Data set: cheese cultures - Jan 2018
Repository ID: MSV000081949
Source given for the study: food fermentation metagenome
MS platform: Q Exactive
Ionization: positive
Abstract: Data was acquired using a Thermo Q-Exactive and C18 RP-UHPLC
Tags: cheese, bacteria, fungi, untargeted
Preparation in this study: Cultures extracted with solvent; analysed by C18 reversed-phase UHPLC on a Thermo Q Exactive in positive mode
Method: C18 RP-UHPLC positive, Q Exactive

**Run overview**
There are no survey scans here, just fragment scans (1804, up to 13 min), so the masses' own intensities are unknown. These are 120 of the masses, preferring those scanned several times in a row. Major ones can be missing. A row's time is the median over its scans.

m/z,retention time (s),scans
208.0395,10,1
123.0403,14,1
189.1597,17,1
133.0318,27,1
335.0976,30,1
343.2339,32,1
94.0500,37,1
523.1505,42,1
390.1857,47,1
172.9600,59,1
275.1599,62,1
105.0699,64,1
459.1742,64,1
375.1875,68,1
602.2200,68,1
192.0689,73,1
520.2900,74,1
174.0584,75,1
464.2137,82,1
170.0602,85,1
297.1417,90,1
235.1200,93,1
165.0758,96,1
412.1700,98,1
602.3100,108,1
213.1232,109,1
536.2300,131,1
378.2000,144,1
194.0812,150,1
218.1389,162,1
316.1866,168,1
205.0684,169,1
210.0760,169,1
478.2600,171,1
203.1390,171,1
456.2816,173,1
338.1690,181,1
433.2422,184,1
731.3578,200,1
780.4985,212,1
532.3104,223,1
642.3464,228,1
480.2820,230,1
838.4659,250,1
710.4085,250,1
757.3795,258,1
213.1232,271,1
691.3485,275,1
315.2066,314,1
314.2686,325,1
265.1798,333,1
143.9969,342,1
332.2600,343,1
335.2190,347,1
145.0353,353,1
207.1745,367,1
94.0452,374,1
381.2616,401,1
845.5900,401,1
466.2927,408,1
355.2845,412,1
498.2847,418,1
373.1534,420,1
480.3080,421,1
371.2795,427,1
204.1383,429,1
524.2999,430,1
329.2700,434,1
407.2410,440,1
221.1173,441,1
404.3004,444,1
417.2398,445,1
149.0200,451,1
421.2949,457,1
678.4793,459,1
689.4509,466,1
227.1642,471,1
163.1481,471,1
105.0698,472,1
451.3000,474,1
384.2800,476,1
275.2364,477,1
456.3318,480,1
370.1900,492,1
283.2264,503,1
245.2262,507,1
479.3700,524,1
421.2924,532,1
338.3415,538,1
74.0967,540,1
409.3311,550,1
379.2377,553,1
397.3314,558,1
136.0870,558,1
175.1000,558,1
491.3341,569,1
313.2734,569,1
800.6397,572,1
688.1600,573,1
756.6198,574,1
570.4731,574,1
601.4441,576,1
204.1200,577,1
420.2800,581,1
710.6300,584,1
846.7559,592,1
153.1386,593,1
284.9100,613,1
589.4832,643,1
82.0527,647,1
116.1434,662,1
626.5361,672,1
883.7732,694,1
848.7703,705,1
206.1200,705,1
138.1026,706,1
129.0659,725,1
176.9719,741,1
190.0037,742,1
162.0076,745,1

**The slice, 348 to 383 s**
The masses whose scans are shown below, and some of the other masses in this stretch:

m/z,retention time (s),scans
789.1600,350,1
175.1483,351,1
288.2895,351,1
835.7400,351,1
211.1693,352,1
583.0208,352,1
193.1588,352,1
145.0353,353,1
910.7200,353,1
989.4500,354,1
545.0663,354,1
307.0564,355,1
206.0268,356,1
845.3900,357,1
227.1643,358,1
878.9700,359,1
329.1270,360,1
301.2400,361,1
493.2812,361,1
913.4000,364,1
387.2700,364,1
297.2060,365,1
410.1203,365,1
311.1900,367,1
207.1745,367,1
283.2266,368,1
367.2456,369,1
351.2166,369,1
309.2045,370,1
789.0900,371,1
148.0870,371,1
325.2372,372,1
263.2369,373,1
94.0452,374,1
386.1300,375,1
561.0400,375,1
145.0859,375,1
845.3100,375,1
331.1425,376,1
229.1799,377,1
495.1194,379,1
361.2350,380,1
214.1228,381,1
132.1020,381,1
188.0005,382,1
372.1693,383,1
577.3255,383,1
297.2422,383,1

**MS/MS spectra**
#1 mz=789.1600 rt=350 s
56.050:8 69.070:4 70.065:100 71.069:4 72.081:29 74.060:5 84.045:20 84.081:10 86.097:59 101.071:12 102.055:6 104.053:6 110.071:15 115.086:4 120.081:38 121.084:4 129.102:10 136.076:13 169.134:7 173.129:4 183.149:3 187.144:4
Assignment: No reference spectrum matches. No confident formula. Fragments with one fitting formula: 169.134 C9H17N2O+, 136.076 C8H10NO+, 129.102 C6H13N2O+, 120.081 C8H10N+, 110.071 C5H8N3+, 102.055 C4H8NO2+, 101.071 C4H9N2O+, 86.097 C5H12N+, 84.081 C5H10N+, 84.045 C4H6NO+, 74.060 C3H8NO+, 72.081 C4H10N+, 70.065 C4H8N+, 56.050 C3H6N+.

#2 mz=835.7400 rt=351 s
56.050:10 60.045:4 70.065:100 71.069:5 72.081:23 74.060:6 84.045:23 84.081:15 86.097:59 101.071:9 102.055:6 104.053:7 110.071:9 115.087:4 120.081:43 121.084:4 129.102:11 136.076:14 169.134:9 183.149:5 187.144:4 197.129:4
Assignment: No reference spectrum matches. No confident formula. Fragments with one fitting formula: 169.134 C9H17N2O+, 136.076 C8H10NO+, 129.102 C6H13N2O+, 120.081 C8H10N+, 110.071 C5H8N3+, 102.055 C4H8NO2+, 101.071 C4H9N2O+, 86.097 C5H12N+, 84.081 C5H10N+, 84.045 C4H6NO+, 74.060 C3H8NO+, 72.081 C4H10N+, 70.065 C4H8N+, 56.050 C3H6N+.

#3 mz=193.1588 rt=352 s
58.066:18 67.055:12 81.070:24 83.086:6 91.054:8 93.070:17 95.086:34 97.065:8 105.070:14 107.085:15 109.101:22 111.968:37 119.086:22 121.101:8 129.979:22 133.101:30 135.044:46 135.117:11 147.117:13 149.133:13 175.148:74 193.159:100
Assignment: Ion C13H21O+, likely [M+H]+ of C13H20O; structure open. Estimated probability 0.80.
Annotated peaks:
- 193.159: precursor
- 175.148: C13H19+
- 149.133: C11H17+
- 147.117: C11H15+
- 135.117: C10H15+
- 133.101: C10H13+
- 121.101: C9H13+
- 119.086: C9H11+
- 109.101: C8H13+
- 107.085: C8H11+
- 105.070: C8H9+
- 97.065: C6H9O+
- 95.086: C7H11+
- 93.070: C7H9+
- 91.054: C7H7+
- 83.086: C6H11+
- 81.070: C6H9+
- 67.055: C5H7+

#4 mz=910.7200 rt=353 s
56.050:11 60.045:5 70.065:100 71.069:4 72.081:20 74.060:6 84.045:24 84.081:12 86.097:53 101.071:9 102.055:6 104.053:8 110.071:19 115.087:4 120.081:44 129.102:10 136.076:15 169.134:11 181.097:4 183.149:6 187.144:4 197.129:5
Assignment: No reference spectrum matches. No confident formula. Fragments with one fitting formula: 169.134 C9H17N2O+, 136.076 C8H10NO+, 129.102 C6H13N2O+, 120.081 C8H10N+, 110.071 C5H8N3+, 102.055 C4H8NO2+, 101.071 C4H9N2O+, 86.097 C5H12N+, 84.081 C5H10N+, 84.045 C4H6NO+, 74.060 C3H8NO+, 72.081 C4H10N+, 70.065 C4H8N+, 60.045 C2H6NO+, 56.050 C3H6N+.

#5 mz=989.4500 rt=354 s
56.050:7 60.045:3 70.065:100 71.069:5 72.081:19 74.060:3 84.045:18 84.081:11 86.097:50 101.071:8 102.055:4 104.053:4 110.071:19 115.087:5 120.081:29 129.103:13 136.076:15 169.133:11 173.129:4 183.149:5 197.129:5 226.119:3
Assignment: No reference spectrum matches. No confident formula. Fragments with one fitting formula: 169.133 C9H17N2O+, 136.076 C8H10NO+, 129.103 C6H13N2O+, 120.081 C8H10N+, 110.071 C5H8N3+, 101.071 C4H9N2O+, 86.097 C5H12N+, 84.081 C5H10N+, 84.045 C4H6NO+, 72.081 C4H10N+, 70.065 C4H8N+, 56.050 C3H6N+.

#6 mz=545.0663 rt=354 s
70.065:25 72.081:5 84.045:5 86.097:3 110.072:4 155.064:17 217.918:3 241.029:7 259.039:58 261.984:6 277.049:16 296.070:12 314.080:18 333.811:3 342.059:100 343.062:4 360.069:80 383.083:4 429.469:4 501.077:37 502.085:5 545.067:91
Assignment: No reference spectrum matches. No confident formula. Losses from the precursor: CO2 to 501.077. Fragments with one fitting formula: 84.045 C4H6NO+, 72.081 C4H10N+, 70.065 C4H8N+.

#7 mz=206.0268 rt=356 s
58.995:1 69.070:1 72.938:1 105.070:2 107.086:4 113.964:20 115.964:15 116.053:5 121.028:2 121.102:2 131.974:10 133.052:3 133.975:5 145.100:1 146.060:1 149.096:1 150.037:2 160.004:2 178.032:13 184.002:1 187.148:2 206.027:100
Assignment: Tentative composition C10H8NO2S+.

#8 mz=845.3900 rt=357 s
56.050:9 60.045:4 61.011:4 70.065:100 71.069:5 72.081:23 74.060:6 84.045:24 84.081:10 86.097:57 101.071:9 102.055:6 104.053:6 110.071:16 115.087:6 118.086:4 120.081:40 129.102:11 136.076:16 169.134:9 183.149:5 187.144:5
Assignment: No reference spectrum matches. No confident formula. Fragments with one fitting formula: 169.134 C9H17N2O+, 136.076 C8H10NO+, 129.102 C6H13N2O+, 120.081 C8H10N+, 115.087 C5H11N2O+, 110.071 C5H8N3+, 102.055 C4H8NO2+, 101.071 C4H9N2O+, 86.097 C5H12N+, 84.081 C5H10N+, 84.045 C4H6NO+, 74.060 C3H8NO+, 72.081 C4H10N+, 70.065 C4H8N+, 56.050 C3H6N+.

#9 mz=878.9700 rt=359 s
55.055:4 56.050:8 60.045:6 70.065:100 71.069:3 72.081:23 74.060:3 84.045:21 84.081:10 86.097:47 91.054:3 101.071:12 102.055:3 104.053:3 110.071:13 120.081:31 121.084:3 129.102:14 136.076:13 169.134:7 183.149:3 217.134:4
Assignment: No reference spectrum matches. No confident formula. Fragments with one fitting formula: 169.134 C9H17N2O+, 136.076 C8H10NO+, 129.102 C6H13N2O+, 120.081 C8H10N+, 110.071 C5H8N3+, 101.071 C4H9N2O+, 86.097 C5H12N+, 84.081 C5H10N+, 84.045 C4H6NO+, 72.081 C4H10N+, 70.065 C4H8N+, 60.045 C2H6NO+, 56.050 C3H6N+.

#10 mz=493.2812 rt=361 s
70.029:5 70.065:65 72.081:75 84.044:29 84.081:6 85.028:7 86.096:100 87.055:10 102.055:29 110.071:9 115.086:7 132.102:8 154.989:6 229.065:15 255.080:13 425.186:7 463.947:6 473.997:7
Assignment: Tentative composition C28H37N4O4+. This spectrum alone may not be enough to confirm it. Estimated probability 0.61.
Annotated peaks:
- 255.080: C19H11O+
- 229.065: C17H9O+
- 132.102: C6H14NO2+
- 115.086: C5H11N2O+
- 110.071: C5H8N3+
- 102.055: C4H8NO2+
- 87.055: C3H7N2O+
- 86.096: C5H12N+
- 85.028: C4H5O2+
- 84.081: C5H10N+
- 84.044: C4H6NO+
- 72.081: C4H10N+
- 70.065: C4H8N+
- 70.029: C3H4NO+
Ranked candidates for C28H36N4O4 [M+H]+:
- O=C1C2c3cc(ccc3OC2c2ccc(O)cc2)C2CC(O)=NCCCN1CCCCNCCCN2: 0.27
- O=C1CC2NCCCNCCCCN(CCCN1)C(=O)C=Cc1ccc(O)c(c1)Oc1ccc2cc1: 0.04
- other: 0.69

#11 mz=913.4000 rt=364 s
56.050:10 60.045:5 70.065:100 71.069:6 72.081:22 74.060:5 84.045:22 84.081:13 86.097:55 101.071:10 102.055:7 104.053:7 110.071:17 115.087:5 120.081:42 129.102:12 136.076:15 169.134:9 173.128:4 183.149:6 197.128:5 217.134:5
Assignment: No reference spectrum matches. No confident formula. Fragments with one fitting formula: 169.134 C9H17N2O+, 136.076 C8H10NO+, 129.102 C6H13N2O+, 120.081 C8H10N+, 110.071 C5H8N3+, 102.055 C4H8NO2+, 101.071 C4H9N2O+, 86.097 C5H12N+, 84.081 C5H10N+, 84.045 C4H6NO+, 72.081 C4H10N+, 70.065 C4H8N+, 56.050 C3H6N+.

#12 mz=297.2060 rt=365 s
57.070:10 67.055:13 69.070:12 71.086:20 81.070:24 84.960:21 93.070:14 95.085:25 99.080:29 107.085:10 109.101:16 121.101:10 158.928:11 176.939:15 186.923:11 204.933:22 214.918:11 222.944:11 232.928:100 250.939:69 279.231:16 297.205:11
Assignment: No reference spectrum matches. No confident formula. Fragments with one fitting formula: 121.101 C9H13+, 109.101 C8H13+, 107.085 C8H11+, 99.080 C6H11O+, 95.085 C7H11+, 93.070 C7H9+, 81.070 C6H9+, 71.086 C5H11+, 69.070 C5H9+, 67.055 C5H7+, 57.070 C4H9+.

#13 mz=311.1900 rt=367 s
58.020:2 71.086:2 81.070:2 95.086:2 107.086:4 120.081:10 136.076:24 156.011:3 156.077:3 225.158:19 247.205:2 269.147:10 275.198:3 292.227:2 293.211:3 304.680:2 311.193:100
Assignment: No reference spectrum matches. No confident formula. Fragments with one fitting formula: 136.076 C8H10NO+, 120.081 C8H10N+, 107.086 C8H11+, 95.086 C7H11+, 81.070 C6H9+, 71.086 C5H11+.

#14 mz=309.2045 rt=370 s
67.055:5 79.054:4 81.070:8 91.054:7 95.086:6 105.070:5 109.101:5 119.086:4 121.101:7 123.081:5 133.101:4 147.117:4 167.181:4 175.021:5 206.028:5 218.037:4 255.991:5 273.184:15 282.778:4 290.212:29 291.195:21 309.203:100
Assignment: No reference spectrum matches. No confident formula. Losses from the precursor: H2O to 291.195, 2 H2O to 273.184. Fragments with one fitting formula: 147.117 C11H15+, 133.101 C10H13+, 123.081 C8H11O+, 121.101 C9H13+, 119.086 C9H11+, 109.101 C8H13+, 105.070 C8H9+, 95.086 C7H11+, 91.054 C7H7+, 81.070 C6H9+, 79.054 C6H7+, 67.055 C5H7+.

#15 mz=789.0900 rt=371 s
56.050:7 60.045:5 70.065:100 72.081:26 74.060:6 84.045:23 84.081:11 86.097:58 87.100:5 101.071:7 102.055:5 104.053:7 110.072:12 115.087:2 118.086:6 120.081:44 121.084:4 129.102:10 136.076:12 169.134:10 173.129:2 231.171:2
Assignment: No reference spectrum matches. No confident formula. Fragments with one fitting formula: 169.134 C9H17N2O+, 136.076 C8H10NO+, 129.102 C6H13N2O+, 120.081 C8H10N+, 118.086 C5H12NO2+, 110.072 C5H8N3+, 101.071 C4H9N2O+, 86.097 C5H12N+, 84.081 C5H10N+, 84.045 C4H6NO+, 74.060 C3H8NO+, 72.081 C4H10N+, 70.065 C4H8N+, 56.050 C3H6N+.

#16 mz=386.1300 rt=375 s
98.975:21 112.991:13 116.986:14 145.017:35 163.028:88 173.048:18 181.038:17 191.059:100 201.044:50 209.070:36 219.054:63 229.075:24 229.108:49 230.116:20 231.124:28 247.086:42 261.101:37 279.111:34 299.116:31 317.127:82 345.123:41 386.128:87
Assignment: Tentative composition C18H20N5O3S+. This scan alone may not settle the call. Estimated probability 0.67.
Annotated peaks:
- 386.128: precursor
- 317.127: C18H15N5O+•
- 279.111: C15H13N5O+•
- 231.124: C12H15N4O+
- 230.116: C12H14N4O+•
- 229.108: C12H13N4O+
- 229.075: C8H13N4O2S+
- 219.054: C6H11N4O3S+
- 209.070: C5H13N4O3S+
- 201.044: C6H9N4O2S+
- 191.059: C5H11N4O2S+
- 173.048: C10H7NO2+•

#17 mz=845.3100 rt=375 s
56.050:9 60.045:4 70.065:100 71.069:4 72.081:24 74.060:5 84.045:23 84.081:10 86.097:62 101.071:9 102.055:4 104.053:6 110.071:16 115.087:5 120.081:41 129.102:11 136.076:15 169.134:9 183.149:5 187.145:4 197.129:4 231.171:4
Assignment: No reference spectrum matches. No confident formula. Fragments with one fitting formula: 169.134 C9H17N2O+, 136.076 C8H10NO+, 129.102 C6H13N2O+, 120.081 C8H10N+, 115.087 C5H11N2O+, 110.071 C5H8N3+, 101.071 C4H9N2O+, 86.097 C5H12N+, 84.081 C5H10N+, 84.045 C4H6NO+, 74.060 C3H8NO+, 72.081 C4H10N+, 70.065 C4H8N+, 56.050 C3H6N+.

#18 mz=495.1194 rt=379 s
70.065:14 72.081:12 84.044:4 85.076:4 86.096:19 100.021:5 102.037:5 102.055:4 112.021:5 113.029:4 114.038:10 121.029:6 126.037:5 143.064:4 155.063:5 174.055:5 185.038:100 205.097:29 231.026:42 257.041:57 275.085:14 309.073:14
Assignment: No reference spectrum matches. No confident formula. Fragments with one fitting formula: 86.096 C5H12N+, 72.081 C4H10N+, 70.065 C4H8N+.

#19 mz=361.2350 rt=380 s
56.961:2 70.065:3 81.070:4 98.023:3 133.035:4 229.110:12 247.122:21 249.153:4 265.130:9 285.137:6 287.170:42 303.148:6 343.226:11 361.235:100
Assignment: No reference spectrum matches. No confident formula. Losses from the precursor: H2O to 343.226. Fragments with one fitting formula: 81.070 C6H9+, 70.065 C4H8N+.

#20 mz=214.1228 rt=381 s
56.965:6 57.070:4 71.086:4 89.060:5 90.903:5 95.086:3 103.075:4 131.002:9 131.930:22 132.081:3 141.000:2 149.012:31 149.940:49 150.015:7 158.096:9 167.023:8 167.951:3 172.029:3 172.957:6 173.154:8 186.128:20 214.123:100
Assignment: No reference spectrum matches. No confident formula. Losses from the precursor: CO to 186.128. Fragments with one fitting formula: 158.096 C11H12N+, 132.081 C9H10N+, 95.086 C7H11+, 57.070 C4H9+.

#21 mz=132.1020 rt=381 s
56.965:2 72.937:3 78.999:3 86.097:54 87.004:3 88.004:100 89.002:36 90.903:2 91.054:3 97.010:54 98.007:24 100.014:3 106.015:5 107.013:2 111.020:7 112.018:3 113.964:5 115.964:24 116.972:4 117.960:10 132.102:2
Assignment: Composition C6H14NO2+; not identified further. Some main peaks are unassigned, so the spectrum may be mixed.

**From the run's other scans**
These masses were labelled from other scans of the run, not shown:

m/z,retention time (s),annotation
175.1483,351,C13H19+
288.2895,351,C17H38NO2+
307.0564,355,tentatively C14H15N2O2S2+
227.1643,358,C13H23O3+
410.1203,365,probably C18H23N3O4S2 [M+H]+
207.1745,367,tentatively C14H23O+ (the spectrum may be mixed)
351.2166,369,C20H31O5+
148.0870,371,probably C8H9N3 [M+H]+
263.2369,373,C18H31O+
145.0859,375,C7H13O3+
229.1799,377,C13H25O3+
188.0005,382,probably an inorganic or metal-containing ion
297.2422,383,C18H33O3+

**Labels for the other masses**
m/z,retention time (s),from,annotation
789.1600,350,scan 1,unlabelled
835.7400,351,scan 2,unlabelled
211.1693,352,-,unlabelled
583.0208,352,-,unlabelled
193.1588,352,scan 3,probably C13H20O [M+H]+
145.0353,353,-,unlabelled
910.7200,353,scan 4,unlabelled
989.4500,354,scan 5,unlabelled
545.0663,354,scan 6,unlabelled
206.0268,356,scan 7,tentatively C10H8NO2S+
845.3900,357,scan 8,unlabelled
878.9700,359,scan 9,unlabelled
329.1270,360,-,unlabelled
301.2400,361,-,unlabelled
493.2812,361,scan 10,tentatively C28H37N4O4+
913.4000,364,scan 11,unlabelled
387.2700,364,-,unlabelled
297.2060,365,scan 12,unlabelled
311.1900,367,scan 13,unlabelled
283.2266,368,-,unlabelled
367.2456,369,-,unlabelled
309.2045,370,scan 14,unlabelled
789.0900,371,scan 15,unlabelled
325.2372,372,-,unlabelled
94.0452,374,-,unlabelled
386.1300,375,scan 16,tentatively C18H20N5O3S+
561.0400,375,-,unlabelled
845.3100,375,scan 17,unlabelled
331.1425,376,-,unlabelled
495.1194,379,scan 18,unlabelled
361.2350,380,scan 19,unlabelled
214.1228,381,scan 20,unlabelled
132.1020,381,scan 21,probably C6H14NO2+ (the spectrum may be mixed)
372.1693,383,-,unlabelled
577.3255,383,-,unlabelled